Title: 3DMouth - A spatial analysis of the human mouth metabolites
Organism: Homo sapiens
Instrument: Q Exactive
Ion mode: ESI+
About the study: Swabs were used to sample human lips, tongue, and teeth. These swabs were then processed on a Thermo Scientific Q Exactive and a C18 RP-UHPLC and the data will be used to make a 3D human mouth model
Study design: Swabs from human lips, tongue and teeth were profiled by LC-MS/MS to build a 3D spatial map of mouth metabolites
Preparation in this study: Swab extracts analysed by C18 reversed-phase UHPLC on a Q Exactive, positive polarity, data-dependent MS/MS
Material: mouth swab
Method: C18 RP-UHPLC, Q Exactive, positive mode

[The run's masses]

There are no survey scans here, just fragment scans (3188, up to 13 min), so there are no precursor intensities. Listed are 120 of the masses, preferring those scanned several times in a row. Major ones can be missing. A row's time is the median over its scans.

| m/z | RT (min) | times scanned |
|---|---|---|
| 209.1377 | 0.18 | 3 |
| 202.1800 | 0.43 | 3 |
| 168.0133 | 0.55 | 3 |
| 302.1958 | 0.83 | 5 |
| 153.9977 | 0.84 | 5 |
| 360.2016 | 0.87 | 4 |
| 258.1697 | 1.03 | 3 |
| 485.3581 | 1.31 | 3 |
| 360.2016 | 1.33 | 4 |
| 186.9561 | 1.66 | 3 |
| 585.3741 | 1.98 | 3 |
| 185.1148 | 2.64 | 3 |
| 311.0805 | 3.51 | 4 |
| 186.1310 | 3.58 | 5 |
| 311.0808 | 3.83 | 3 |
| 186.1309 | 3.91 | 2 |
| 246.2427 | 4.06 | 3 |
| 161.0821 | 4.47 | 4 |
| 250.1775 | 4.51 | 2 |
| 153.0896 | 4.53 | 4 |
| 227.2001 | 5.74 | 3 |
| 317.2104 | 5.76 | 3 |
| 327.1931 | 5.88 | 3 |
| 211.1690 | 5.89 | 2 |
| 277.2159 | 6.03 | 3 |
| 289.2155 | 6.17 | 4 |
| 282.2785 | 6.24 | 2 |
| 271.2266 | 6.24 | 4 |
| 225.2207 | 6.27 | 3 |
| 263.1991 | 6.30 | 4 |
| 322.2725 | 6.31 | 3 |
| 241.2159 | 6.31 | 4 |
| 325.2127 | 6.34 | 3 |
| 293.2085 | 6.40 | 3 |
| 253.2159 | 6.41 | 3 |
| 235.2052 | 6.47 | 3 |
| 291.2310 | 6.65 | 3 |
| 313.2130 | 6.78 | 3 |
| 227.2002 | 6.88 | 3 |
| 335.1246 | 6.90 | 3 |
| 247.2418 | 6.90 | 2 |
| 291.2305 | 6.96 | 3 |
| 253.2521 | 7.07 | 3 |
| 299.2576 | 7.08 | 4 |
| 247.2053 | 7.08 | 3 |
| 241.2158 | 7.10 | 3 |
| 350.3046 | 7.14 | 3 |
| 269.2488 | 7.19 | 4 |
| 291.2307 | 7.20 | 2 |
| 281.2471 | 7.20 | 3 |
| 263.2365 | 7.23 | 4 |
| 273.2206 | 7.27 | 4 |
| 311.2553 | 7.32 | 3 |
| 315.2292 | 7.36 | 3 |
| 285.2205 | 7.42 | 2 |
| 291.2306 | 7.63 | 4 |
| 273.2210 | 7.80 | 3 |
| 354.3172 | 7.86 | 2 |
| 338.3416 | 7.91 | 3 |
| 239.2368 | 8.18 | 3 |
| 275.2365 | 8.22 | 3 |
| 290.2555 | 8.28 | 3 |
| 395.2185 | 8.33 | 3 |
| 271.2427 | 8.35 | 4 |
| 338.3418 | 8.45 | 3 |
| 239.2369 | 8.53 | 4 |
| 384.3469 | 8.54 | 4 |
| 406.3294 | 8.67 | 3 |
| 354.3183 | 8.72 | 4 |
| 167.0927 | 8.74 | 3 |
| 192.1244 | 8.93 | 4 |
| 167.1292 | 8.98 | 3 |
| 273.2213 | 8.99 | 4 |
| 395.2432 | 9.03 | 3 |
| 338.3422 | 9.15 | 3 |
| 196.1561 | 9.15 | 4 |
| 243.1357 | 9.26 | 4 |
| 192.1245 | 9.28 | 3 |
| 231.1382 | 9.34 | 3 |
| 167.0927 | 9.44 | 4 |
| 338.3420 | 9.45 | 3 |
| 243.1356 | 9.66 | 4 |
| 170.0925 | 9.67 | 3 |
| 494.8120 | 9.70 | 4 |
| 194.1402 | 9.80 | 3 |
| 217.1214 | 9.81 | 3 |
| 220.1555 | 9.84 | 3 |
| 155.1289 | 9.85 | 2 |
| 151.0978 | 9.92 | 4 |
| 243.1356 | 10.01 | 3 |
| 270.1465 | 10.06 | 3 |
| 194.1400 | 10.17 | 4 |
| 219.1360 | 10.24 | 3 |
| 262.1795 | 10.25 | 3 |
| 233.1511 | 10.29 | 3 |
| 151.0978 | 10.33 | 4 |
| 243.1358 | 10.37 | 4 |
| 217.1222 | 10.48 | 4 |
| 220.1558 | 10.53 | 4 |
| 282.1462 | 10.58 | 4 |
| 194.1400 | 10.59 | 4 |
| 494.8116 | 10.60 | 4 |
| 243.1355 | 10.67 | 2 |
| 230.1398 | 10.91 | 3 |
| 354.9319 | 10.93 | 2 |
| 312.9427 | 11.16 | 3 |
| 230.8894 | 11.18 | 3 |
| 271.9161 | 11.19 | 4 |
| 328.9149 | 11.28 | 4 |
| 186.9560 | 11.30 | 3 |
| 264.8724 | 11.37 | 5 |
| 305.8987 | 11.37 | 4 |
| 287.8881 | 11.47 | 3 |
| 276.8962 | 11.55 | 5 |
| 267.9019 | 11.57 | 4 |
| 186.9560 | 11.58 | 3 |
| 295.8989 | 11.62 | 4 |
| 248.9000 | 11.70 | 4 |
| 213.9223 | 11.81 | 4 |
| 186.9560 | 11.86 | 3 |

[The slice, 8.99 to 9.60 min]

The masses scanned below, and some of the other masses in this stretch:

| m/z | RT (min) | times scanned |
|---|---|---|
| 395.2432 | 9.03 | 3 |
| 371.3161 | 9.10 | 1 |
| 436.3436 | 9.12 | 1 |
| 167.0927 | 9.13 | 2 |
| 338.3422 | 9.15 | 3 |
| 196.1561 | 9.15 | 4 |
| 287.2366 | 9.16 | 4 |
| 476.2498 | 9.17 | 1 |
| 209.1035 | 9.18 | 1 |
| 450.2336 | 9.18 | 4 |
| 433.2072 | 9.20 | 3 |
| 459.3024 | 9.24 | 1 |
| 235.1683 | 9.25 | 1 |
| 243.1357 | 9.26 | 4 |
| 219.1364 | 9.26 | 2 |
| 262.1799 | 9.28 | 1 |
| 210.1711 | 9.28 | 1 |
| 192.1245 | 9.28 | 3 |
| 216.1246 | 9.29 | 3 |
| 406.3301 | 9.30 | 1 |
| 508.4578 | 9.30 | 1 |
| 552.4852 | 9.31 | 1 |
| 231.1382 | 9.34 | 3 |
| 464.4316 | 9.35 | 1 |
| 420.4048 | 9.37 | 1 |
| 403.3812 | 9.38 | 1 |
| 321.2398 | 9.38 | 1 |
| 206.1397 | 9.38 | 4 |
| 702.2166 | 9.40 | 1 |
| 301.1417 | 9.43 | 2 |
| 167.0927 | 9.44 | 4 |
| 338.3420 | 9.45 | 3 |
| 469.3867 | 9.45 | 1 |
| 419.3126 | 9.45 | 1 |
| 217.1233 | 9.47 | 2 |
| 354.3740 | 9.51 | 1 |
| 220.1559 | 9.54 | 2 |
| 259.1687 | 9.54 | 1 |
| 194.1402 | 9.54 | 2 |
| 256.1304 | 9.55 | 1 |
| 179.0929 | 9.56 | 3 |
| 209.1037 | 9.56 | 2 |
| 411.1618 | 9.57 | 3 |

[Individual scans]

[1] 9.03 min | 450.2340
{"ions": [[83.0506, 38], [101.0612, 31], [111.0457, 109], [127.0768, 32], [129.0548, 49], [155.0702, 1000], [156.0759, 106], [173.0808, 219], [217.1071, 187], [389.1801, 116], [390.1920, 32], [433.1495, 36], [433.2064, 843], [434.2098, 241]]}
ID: Likely 1,4,7,14,17,20-hexaoxacyclohexacosane-8,13,21,26-tetrone, O=C1CCCCC(=O)OCCOCCOC(=O)CCCCC(=O)OCCOCCO1 (C20H32O10, [M+NH4]+).
Fragment ions:
129.0548 = C6H9O3+
155.0702 = C8H11O3+
173.0808 = C8H13O4+
217.1071 = C10H17O5+
389.1801 = C18H29O9+ (loss of C2H7NO)
433.2064 = C20H33O10+ (loss of NH3)
Structure candidates for C20H32O10 [M+NH4]+, most likely first:
1,4,7,14,17,20-hexaoxacyclohexacosane-8,13,21,26-tetrone, O=C1CCCCC(=O)OCCOCCOC(=O)CCCCC(=O)OCCOCCO1 0.74
none of these 0.26

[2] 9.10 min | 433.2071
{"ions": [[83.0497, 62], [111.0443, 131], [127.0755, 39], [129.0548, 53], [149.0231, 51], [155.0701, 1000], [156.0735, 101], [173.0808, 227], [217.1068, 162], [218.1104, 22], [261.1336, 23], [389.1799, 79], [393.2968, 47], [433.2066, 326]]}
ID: [M+H]+ of C20H32O10; best candidate, uncertain: 1,4,7,14,17,20-hexaoxacyclohexacosane-8,13,21,26-tetrone, O=C1CCCCC(=O)OCCOCCOC(=O)CCCCC(=O)OCCOCCO1. Likely class: Carboxylic acids and derivatives.
Fragment ions:
83.0497 = C5H7O+
111.0443 = C6H7O2+
129.0548 = C6H9O3+
149.0231 = C8H5O3+
155.0701 = C8H11O3+
173.0808 = C8H13O4+
217.1068 = C10H17O5+
389.1799 = C18H29O9+ (loss of C2H4O)
433.2066 = precursor
Structure candidates for C20H32O10 [M+H]+, most likely first:
1,4,7,14,17,20-hexaoxacyclohexacosane-8,13,21,26-tetrone, O=C1CCCCC(=O)OCCOCCOC(=O)CCCCC(=O)OCCOCCO1 0.67
none of these 0.33

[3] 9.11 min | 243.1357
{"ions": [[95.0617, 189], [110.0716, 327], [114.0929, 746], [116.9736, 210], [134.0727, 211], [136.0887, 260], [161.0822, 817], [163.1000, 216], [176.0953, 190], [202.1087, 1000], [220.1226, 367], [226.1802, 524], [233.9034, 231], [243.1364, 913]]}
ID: Composition C12H15N6+; not identified further. This ion alone may not settle the call.

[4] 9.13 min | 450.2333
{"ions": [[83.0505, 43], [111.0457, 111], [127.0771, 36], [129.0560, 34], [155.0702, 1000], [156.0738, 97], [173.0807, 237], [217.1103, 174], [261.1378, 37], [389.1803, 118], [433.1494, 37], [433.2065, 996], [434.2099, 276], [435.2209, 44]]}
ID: Likely 1,4,7,14,17,20-hexaoxacyclohexacosane-8,13,21,26-tetrone, O=C1CCCCC(=O)OCCOCCOC(=O)CCCCC(=O)OCCOCCO1 (C20H32O10, [M+NH4]+).
Fragment ions:
83.0505 = C5H7O+
155.0702 = C8H11O3+
173.0807 = C8H13O4+
217.1103 = C13H15NO2+•
389.1803 = C18H29O9+ (loss of C2H7NO)
433.2065 = C20H33O10+ (loss of NH3)
Structure candidates for C20H32O10 [M+NH4]+, most likely first:
1,4,7,14,17,20-hexaoxacyclohexacosane-8,13,21,26-tetrone, O=C1CCCCC(=O)OCCOCCOC(=O)CCCCC(=O)OCCOCCO1 0.74
none of these 0.26

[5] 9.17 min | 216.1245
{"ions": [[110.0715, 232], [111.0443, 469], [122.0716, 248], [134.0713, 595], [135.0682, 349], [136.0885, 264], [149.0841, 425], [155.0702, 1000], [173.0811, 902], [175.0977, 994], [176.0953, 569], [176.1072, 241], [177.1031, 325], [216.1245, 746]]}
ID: Tentative composition C11H14N5+. This ion alone may not settle the call.

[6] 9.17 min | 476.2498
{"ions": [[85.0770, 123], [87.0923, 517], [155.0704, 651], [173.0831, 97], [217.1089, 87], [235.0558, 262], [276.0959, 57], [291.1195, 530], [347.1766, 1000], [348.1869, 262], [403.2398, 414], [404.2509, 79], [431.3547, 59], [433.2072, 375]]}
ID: Low-mass fragments fit 87.0923 C4H11N2+, 85.0770 C4H9N2+.

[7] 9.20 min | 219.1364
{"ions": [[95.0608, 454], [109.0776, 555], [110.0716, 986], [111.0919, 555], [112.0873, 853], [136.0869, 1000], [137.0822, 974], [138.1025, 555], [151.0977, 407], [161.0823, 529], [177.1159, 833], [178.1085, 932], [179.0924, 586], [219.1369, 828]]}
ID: Composition C10H15N6+; not identified further.
Fragment ions:
95.0608 = C5H7N2+ (loss of C5H8N4)
110.0716 = C5H8N3+ (loss of C5H7N3)
111.0919 = C6H11N2+ (loss of C4H4N4)
112.0873 = C5H10N3+ (loss of C5H5N3)
136.0869 = C7H10N3+ (loss of C3H5N3)
137.0822 = C6H9N4+ (loss of C4H6N2)
138.1025 = C7H12N3+ (loss of C3H3N3)
151.0977 = C7H11N4+ (loss of C3H4N2)
161.0823 = C8H9N4+ (loss of C2H6N2)
178.1085 = C8H12N5+ (loss of C2H3N)
219.1369 = precursor

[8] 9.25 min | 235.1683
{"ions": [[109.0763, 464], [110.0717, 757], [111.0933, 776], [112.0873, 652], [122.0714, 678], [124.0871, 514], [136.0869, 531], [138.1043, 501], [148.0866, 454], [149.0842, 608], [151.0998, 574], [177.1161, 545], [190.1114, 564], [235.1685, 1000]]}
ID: Precursor loses C2H7N to 190.1114. Low-mass fragments fit 136.0869 C7H10N3+, 124.0871 C6H10N3+, 122.0714 C6H8N3+.

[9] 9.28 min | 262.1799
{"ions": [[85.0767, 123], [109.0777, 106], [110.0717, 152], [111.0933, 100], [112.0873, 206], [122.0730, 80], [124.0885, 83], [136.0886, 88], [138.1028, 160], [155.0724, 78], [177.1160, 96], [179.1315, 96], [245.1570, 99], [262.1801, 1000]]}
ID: Tentative composition C16H24NO2+.

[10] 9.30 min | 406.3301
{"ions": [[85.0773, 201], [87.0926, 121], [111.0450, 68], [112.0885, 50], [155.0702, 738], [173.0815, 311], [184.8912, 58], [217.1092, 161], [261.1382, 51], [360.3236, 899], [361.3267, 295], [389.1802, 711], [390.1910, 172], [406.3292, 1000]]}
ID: Low-mass fragments fit 111.0450 C6H7O2+, 87.0926 C4H11N2+, 85.0773 C4H9N2+.

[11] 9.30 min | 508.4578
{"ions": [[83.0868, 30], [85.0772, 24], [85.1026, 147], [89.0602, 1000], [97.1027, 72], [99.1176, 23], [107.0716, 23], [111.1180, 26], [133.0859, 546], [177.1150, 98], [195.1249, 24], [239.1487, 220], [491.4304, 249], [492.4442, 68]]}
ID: [M+NH4]+ of C28H58O6; a weak lead is 2-[2-[2-[2-(2-octadecoxyethoxy)ethoxy]ethoxy]ethoxy]ethanol, CCCCCCCCCCCCCCCCCCOCCOCCOCCOCCOCCO or something close to it.
Fragment ions:
85.1026 = C6H13+
239.1487 = C10H23O6+
491.4304 = C28H59O6+ (loss of NH3)

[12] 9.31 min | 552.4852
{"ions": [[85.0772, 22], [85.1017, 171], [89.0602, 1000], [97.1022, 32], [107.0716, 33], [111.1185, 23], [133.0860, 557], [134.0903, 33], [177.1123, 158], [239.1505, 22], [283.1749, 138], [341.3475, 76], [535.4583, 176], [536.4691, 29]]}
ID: [M+NH4]+ of C30H62O7; a weak lead is CCCCCCCCCCCCCCCCCCOCCOCCOCCOCCOCCOCCO or something close to it.
Fragment ions:
85.1017 = C6H13+
283.1749 = C12H27O7+
535.4583 = C30H63O7+ (loss of NH3)

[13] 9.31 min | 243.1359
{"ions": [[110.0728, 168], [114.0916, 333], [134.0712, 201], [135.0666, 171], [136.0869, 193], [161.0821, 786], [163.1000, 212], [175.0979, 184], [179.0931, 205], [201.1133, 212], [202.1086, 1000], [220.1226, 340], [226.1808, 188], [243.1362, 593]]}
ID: Composition C12H15N6+; not identified further. This ion alone may not settle the call.
Fragment ions:
110.0728 = C5H8N3+ (loss of C7H7N3)
134.0712 = C7H8N3+ (loss of C5H7N3)
135.0666 = C6H7N4+ (loss of C6H8N2)
136.0869 = C7H10N3+ (loss of C5H5N3)
161.0821 = C8H9N4+ (loss of C4H6N2)
175.0979 = C9H11N4+ (loss of C3H4N2)
201.1133 = C11H13N4+ (loss of CH2N2)
202.1086 = C10H12N5+ (loss of C2H3N)
243.1362 = precursor

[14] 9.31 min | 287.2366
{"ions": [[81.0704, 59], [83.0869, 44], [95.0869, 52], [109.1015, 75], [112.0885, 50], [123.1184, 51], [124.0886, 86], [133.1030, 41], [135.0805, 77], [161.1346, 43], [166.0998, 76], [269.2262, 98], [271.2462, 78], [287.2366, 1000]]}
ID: Composition C20H31O+; not identified further.
Fragment ions:
81.0704 = C6H9+
83.0869 = C6H11+
95.0869 = C7H11+ (loss of C13H20O)
109.1015 = C8H13+ (loss of C12H18O)
123.1184 = C9H15+ (loss of C11H16O)
135.0805 = C9H11O+ (loss of C11H20)
269.2262 = C20H29+ (loss of H2O)
287.2366 = precursor

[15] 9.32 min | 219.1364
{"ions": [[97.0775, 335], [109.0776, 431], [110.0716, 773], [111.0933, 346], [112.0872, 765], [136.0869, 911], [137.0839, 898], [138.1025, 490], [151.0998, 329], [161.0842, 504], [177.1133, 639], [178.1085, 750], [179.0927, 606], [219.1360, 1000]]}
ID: Composition C10H15N6+; not identified further.
Fragment ions:
97.0775 = C5H9N2+ (loss of C5H6N4)
110.0716 = C5H8N3+ (loss of C5H7N3)
112.0872 = C5H10N3+ (loss of C5H5N3)
136.0869 = C7H10N3+ (loss of C3H5N3)
138.1025 = C7H12N3+ (loss of C3H3N3)
178.1085 = C8H12N5+ (loss of C2H3N)
219.1360 = precursor

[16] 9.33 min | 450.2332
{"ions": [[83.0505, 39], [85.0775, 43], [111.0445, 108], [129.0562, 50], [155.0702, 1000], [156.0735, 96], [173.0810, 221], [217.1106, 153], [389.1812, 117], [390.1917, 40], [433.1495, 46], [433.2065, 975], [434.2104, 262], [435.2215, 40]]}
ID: Likely 1,4,7,14,17,20-hexaoxacyclohexacosane-8,13,21,26-tetrone, O=C1CCCCC(=O)OCCOCCOC(=O)CCCCC(=O)OCCOCCO1 (C20H32O10, [M+NH4]+).
Fragment ions:
111.0445 = C6H7O2+
129.0562 = C6H9O3+
155.0702 = C8H11O3+
173.0810 = C8H13O4+
217.1106 = C13H15NO2+•
389.1812 = C18H29O9+ (loss of C2H7NO)
433.2065 = C20H33O10+ (loss of NH3)
Structure candidates for C20H32O10 [M+NH4]+, most likely first:
1,4,7,14,17,20-hexaoxacyclohexacosane-8,13,21,26-tetrone, O=C1CCCCC(=O)OCCOCCOC(=O)CCCCC(=O)OCCOCCO1 0.74
none of these 0.26

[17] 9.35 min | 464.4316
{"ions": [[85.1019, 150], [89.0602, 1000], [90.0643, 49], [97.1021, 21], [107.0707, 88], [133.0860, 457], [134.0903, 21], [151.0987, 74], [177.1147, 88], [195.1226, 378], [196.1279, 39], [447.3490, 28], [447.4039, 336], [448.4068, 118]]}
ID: [M+NH4]+ of C26H54O5; a weak lead is 2-[2-[2-(2-octadecoxyethoxy)ethoxy]ethoxy]ethanol, CCCCCCCCCCCCCCCCCCOCCOCCOCCOCCO or something close to it. Likely class: Organooxygen compounds.
Fragment ions:
85.1019 = C6H13+
107.0707 = C4H11O3+
195.1226 = C8H19O5+
447.4039 = C26H55O5+ (loss of NH3)

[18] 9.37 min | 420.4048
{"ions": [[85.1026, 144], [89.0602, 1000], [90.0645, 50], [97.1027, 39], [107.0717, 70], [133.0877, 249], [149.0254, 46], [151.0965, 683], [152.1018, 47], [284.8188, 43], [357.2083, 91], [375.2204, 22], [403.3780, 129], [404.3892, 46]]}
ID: [M+NH4]+ of C24H50O4; a weak lead is 2-[2-(2-octadecoxyethoxy)ethoxy]ethanol, CCCCCCCCCCCCCCCCCCOCCOCCOCCO or something close to it.
Fragment ions:
85.1026 = C6H13+
107.0717 = C4H11O3+
151.0965 = C6H15O4+
403.3780 = C24H51O4+ (loss of NH3)

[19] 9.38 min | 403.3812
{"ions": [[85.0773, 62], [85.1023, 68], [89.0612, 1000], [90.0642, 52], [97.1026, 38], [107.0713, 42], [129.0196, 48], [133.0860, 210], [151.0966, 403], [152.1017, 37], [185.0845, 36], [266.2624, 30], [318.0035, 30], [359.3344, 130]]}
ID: Elutes with scan 18, and together they fit one molecule, C24H50O4, as [M+NH4]+ there and [M+H]+ here. [M+H]+ of C24H50O4; a weak lead is 2-[2-(2-octadecoxyethoxy)ethoxy]ethanol, CCCCCCCCCCCCCCCCCCOCCOCCOCCO or something close to it.
Fragment ions:
85.1023 = C6H13+
107.0713 = C4H11O3+
151.0966 = C6H15O4+

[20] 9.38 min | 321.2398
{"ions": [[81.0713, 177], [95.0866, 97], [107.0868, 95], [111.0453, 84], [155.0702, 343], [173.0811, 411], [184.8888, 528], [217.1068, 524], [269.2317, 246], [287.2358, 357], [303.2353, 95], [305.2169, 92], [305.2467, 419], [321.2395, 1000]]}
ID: Tentative composition C18H34NaO3+. This scan alone may not settle the call.

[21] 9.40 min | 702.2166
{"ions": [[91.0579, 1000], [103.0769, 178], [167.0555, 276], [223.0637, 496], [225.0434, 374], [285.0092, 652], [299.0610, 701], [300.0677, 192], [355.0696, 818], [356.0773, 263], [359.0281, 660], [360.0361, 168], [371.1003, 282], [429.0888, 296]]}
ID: Likely siloxane background ion.

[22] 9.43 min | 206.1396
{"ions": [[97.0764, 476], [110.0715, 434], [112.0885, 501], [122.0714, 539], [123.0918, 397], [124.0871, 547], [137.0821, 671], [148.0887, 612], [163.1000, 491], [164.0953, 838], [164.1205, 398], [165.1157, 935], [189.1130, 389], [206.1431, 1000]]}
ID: Precursor loses NH3 to 189.1130. Low-mass fragments fit 124.0871 C6H10N3+, 123.0918 C7H11N2+, 122.0714 C6H8N3+, 97.0764 C5H9N2+.

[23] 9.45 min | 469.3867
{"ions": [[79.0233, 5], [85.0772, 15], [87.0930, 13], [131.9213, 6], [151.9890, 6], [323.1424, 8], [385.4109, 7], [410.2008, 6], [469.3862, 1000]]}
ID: Tentative composition C26H54NaO5+. This ion alone may not settle the call.

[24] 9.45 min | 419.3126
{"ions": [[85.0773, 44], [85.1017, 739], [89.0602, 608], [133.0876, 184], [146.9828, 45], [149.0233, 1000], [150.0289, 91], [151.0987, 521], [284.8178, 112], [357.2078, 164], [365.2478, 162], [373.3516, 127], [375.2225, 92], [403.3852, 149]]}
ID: [M+H]+ of C26H42O4; a weak lead is Diisononyl phthalate, CC(C)CCCCCCOC(=O)c1ccccc1C(=O)OCCCCCCC(C)C or something close to it. This scan alone may not settle the call.
Fragment ions:
85.1017 = C6H13+
149.0233 = C8H5O3+
Structure candidates for C26H42O4 [M+H]+, most likely first:
Diisononyl phthalate, CC(C)CCCCCCOC(=O)c1ccccc1C(=O)OCCCCCCC(C)C 0.40
none of these 0.60

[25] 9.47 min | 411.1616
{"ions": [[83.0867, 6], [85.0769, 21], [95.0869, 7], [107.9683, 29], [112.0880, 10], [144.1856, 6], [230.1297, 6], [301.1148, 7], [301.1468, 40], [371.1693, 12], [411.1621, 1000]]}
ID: Tentative composition C18H28NaO9+. This ion alone may not settle the call.

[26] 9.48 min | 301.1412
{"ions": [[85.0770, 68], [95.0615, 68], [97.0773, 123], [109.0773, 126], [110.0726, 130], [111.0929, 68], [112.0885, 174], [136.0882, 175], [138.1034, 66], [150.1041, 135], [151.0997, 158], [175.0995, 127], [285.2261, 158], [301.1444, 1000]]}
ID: Low-mass fragments fit 111.0929 C6H11N2+, 109.0773 C6H9N2+, 97.0773 C5H9N2+, 95.0615 C5H7N2+, 85.0770 C4H9N2+.

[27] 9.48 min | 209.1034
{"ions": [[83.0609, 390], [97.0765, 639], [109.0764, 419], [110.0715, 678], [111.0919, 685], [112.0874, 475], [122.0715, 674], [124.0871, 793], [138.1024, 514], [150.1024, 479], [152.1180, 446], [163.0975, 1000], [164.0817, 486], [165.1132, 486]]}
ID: Tentative composition C9H13N4O2+.
Fragment ions:
83.0609 = C4H7N2+ (loss of C5H6N2O2)
97.0765 = C5H9N2+ (loss of C4H4N2O2)
109.0764 = C6H9N2+ (loss of C3H4N2O2)
110.0715 = C5H8N3+ (loss of C4H5NO2)
111.0919 = C6H11N2+ (loss of C3H2N2O2)
112.0874 = C5H10N3+ (loss of C4H3NO2)
122.0715 = C6H8N3+ (loss of C3H5NO2)
124.0871 = C6H10N3+ (loss of C3H3NO2)
138.1024 = C7H12N3+ (loss of C2HNO2)
150.1024 = C8H12N3+ (loss of CHNO2)
163.0975 = C8H11N4+ (loss of CH2O2)
164.0817 = C8H10N3O+ (loss of CH3NO)
165.1132 = C8H13N4+ (loss of CO2)

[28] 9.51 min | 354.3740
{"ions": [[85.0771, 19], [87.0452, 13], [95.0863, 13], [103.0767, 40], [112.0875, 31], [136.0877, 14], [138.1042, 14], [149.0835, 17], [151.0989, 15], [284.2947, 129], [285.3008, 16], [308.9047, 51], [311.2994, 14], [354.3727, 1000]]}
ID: Composition C23H48NO+; not identified further. This scan alone may not settle the call.

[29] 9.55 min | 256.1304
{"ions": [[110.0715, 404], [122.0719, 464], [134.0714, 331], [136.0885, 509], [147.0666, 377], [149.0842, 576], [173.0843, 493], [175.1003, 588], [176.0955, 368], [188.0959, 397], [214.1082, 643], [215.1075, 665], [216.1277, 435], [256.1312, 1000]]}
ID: Low-mass fragments fit 134.0714 C7H8N3+.

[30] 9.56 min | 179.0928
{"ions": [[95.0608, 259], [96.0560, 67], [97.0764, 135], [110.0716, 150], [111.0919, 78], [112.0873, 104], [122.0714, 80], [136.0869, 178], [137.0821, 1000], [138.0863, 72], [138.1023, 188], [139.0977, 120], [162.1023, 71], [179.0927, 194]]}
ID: Ion C8H11N4O+, likely [M+H]+ of C8H10N4O; structure open.
Fragment ions:
95.0608 = C5H7N2+ (loss of C3H4N2O)
96.0560 = C4H6N3+ (loss of C4H5NO)
97.0764 = C5H9N2+ (loss of C3H2N2O)
110.0716 = C5H8N3+ (loss of C3H3NO)
111.0919 = C6H11N2+ (loss of C2N2O)
112.0873 = C5H10N3+ (loss of C3HNO)
122.0714 = C6H8N3+ (loss of C2H3NO)
136.0869 = C7H10N3+ (loss of HNCO)
137.0821 = C6H9N4+ (loss of C2H2O)
179.0927 = precursor

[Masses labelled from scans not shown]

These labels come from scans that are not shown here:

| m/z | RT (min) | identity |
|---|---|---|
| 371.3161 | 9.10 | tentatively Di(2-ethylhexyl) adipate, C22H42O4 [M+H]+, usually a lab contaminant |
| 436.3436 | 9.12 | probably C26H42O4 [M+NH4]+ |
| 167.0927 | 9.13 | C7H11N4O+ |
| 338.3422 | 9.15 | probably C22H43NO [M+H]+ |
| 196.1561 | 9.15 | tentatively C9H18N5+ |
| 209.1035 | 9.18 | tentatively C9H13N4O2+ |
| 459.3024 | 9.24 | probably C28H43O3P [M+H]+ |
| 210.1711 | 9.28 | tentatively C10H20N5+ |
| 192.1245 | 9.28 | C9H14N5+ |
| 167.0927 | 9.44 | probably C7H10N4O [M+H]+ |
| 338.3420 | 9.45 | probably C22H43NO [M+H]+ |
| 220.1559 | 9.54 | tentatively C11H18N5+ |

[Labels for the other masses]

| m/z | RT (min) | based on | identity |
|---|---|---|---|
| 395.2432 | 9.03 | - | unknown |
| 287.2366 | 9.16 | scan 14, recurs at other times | C20H31O+ (perhaps background, or a peak's tail) |
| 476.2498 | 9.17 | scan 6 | unknown |
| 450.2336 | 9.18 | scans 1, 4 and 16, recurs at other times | likely 1,4,7,14,17,20-hexaoxacyclohexacosane-8,13,21,26-tetrone, C20H32O10 [M+NH4]+, usually a lab contaminant (perhaps background, or a peak's tail) |
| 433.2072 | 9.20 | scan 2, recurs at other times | tentatively 1,4,7,14,17,20-hexaoxacyclohexacosane-8,13,21,26-tetrone, C20H32O10 [M+H]+, usually a lab contaminant (perhaps background, or a peak's tail) |
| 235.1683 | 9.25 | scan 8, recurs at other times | unknown (perhaps background, or a peak's tail) |
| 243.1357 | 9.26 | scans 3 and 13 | probably C12H15N6+ |
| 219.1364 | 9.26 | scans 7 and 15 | C10H15N6+ |
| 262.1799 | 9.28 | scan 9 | tentatively C16H24NO2+ |
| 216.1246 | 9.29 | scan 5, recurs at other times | tentatively C11H14N5+ (perhaps background, or a peak's tail) |
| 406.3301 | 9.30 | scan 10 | unknown |
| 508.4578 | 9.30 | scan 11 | tentatively 2-[2-[2-[2-(2-octadecoxyethoxy)ethoxy]ethoxy]ethoxy]ethanol or an isomer, C28H58O6 [M+NH4]+, usually a lab contaminant |
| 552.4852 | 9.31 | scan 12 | tentatively CCCCCCCCCCCCCCCCCCOCCOCCOCCOCCOCCOCCO or an isomer, C30H62O7 [M+NH4]+, usually a lab contaminant |
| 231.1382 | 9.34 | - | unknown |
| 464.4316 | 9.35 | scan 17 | tentatively 2-[2-[2-(2-octadecoxyethoxy)ethoxy]ethoxy]ethanol or an isomer, C26H54O5 [M+NH4]+, usually a lab contaminant |
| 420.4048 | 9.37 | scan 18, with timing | probably [M+NH4]+ of the molecule that gives 403.3812 (tentatively 2-[2-(2-octadecoxyethoxy)ethoxy]ethanol or an isomer), usually a lab contaminant |
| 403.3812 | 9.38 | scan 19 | tentatively 2-[2-(2-octadecoxyethoxy)ethoxy]ethanol or an isomer, C24H50O4 [M+H]+, usually a lab contaminant |
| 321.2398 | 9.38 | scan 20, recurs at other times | tentatively C18H34NaO3+ (perhaps background, or a peak's tail) |
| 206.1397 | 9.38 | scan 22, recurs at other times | unknown (perhaps background, or a peak's tail) |
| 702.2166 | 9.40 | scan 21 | probably a siloxane background ion |
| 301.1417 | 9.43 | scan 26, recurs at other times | unknown (perhaps background, or a peak's tail) |
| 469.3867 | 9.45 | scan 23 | tentatively C26H54NaO5+ |
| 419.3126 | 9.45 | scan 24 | tentatively Diisononyl phthalate or an isomer, C26H42O4 [M+H]+, usually a lab contaminant |
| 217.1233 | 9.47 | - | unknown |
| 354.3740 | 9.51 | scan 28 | probably C23H48NO+ |
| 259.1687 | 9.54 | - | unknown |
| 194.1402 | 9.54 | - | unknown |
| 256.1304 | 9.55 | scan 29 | unknown |
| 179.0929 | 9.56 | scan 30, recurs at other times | probably C8H10N4O [M+H]+ (perhaps background, or a peak's tail) |
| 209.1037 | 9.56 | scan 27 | tentatively C9H13N4O2+ |
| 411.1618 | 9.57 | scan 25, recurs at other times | tentatively C18H28NaO9+ (perhaps background, or a peak's tail) |

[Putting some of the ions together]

- At 9.38 min, 2 masses probably come from one molecule, tentatively 2-[2-(2-octadecoxyethoxy)ethoxy]ethanol or an isomer (C24H50O4), usually a lab contaminant: 403.3812 [M+H]+ and 420.4048 [M+NH4]+.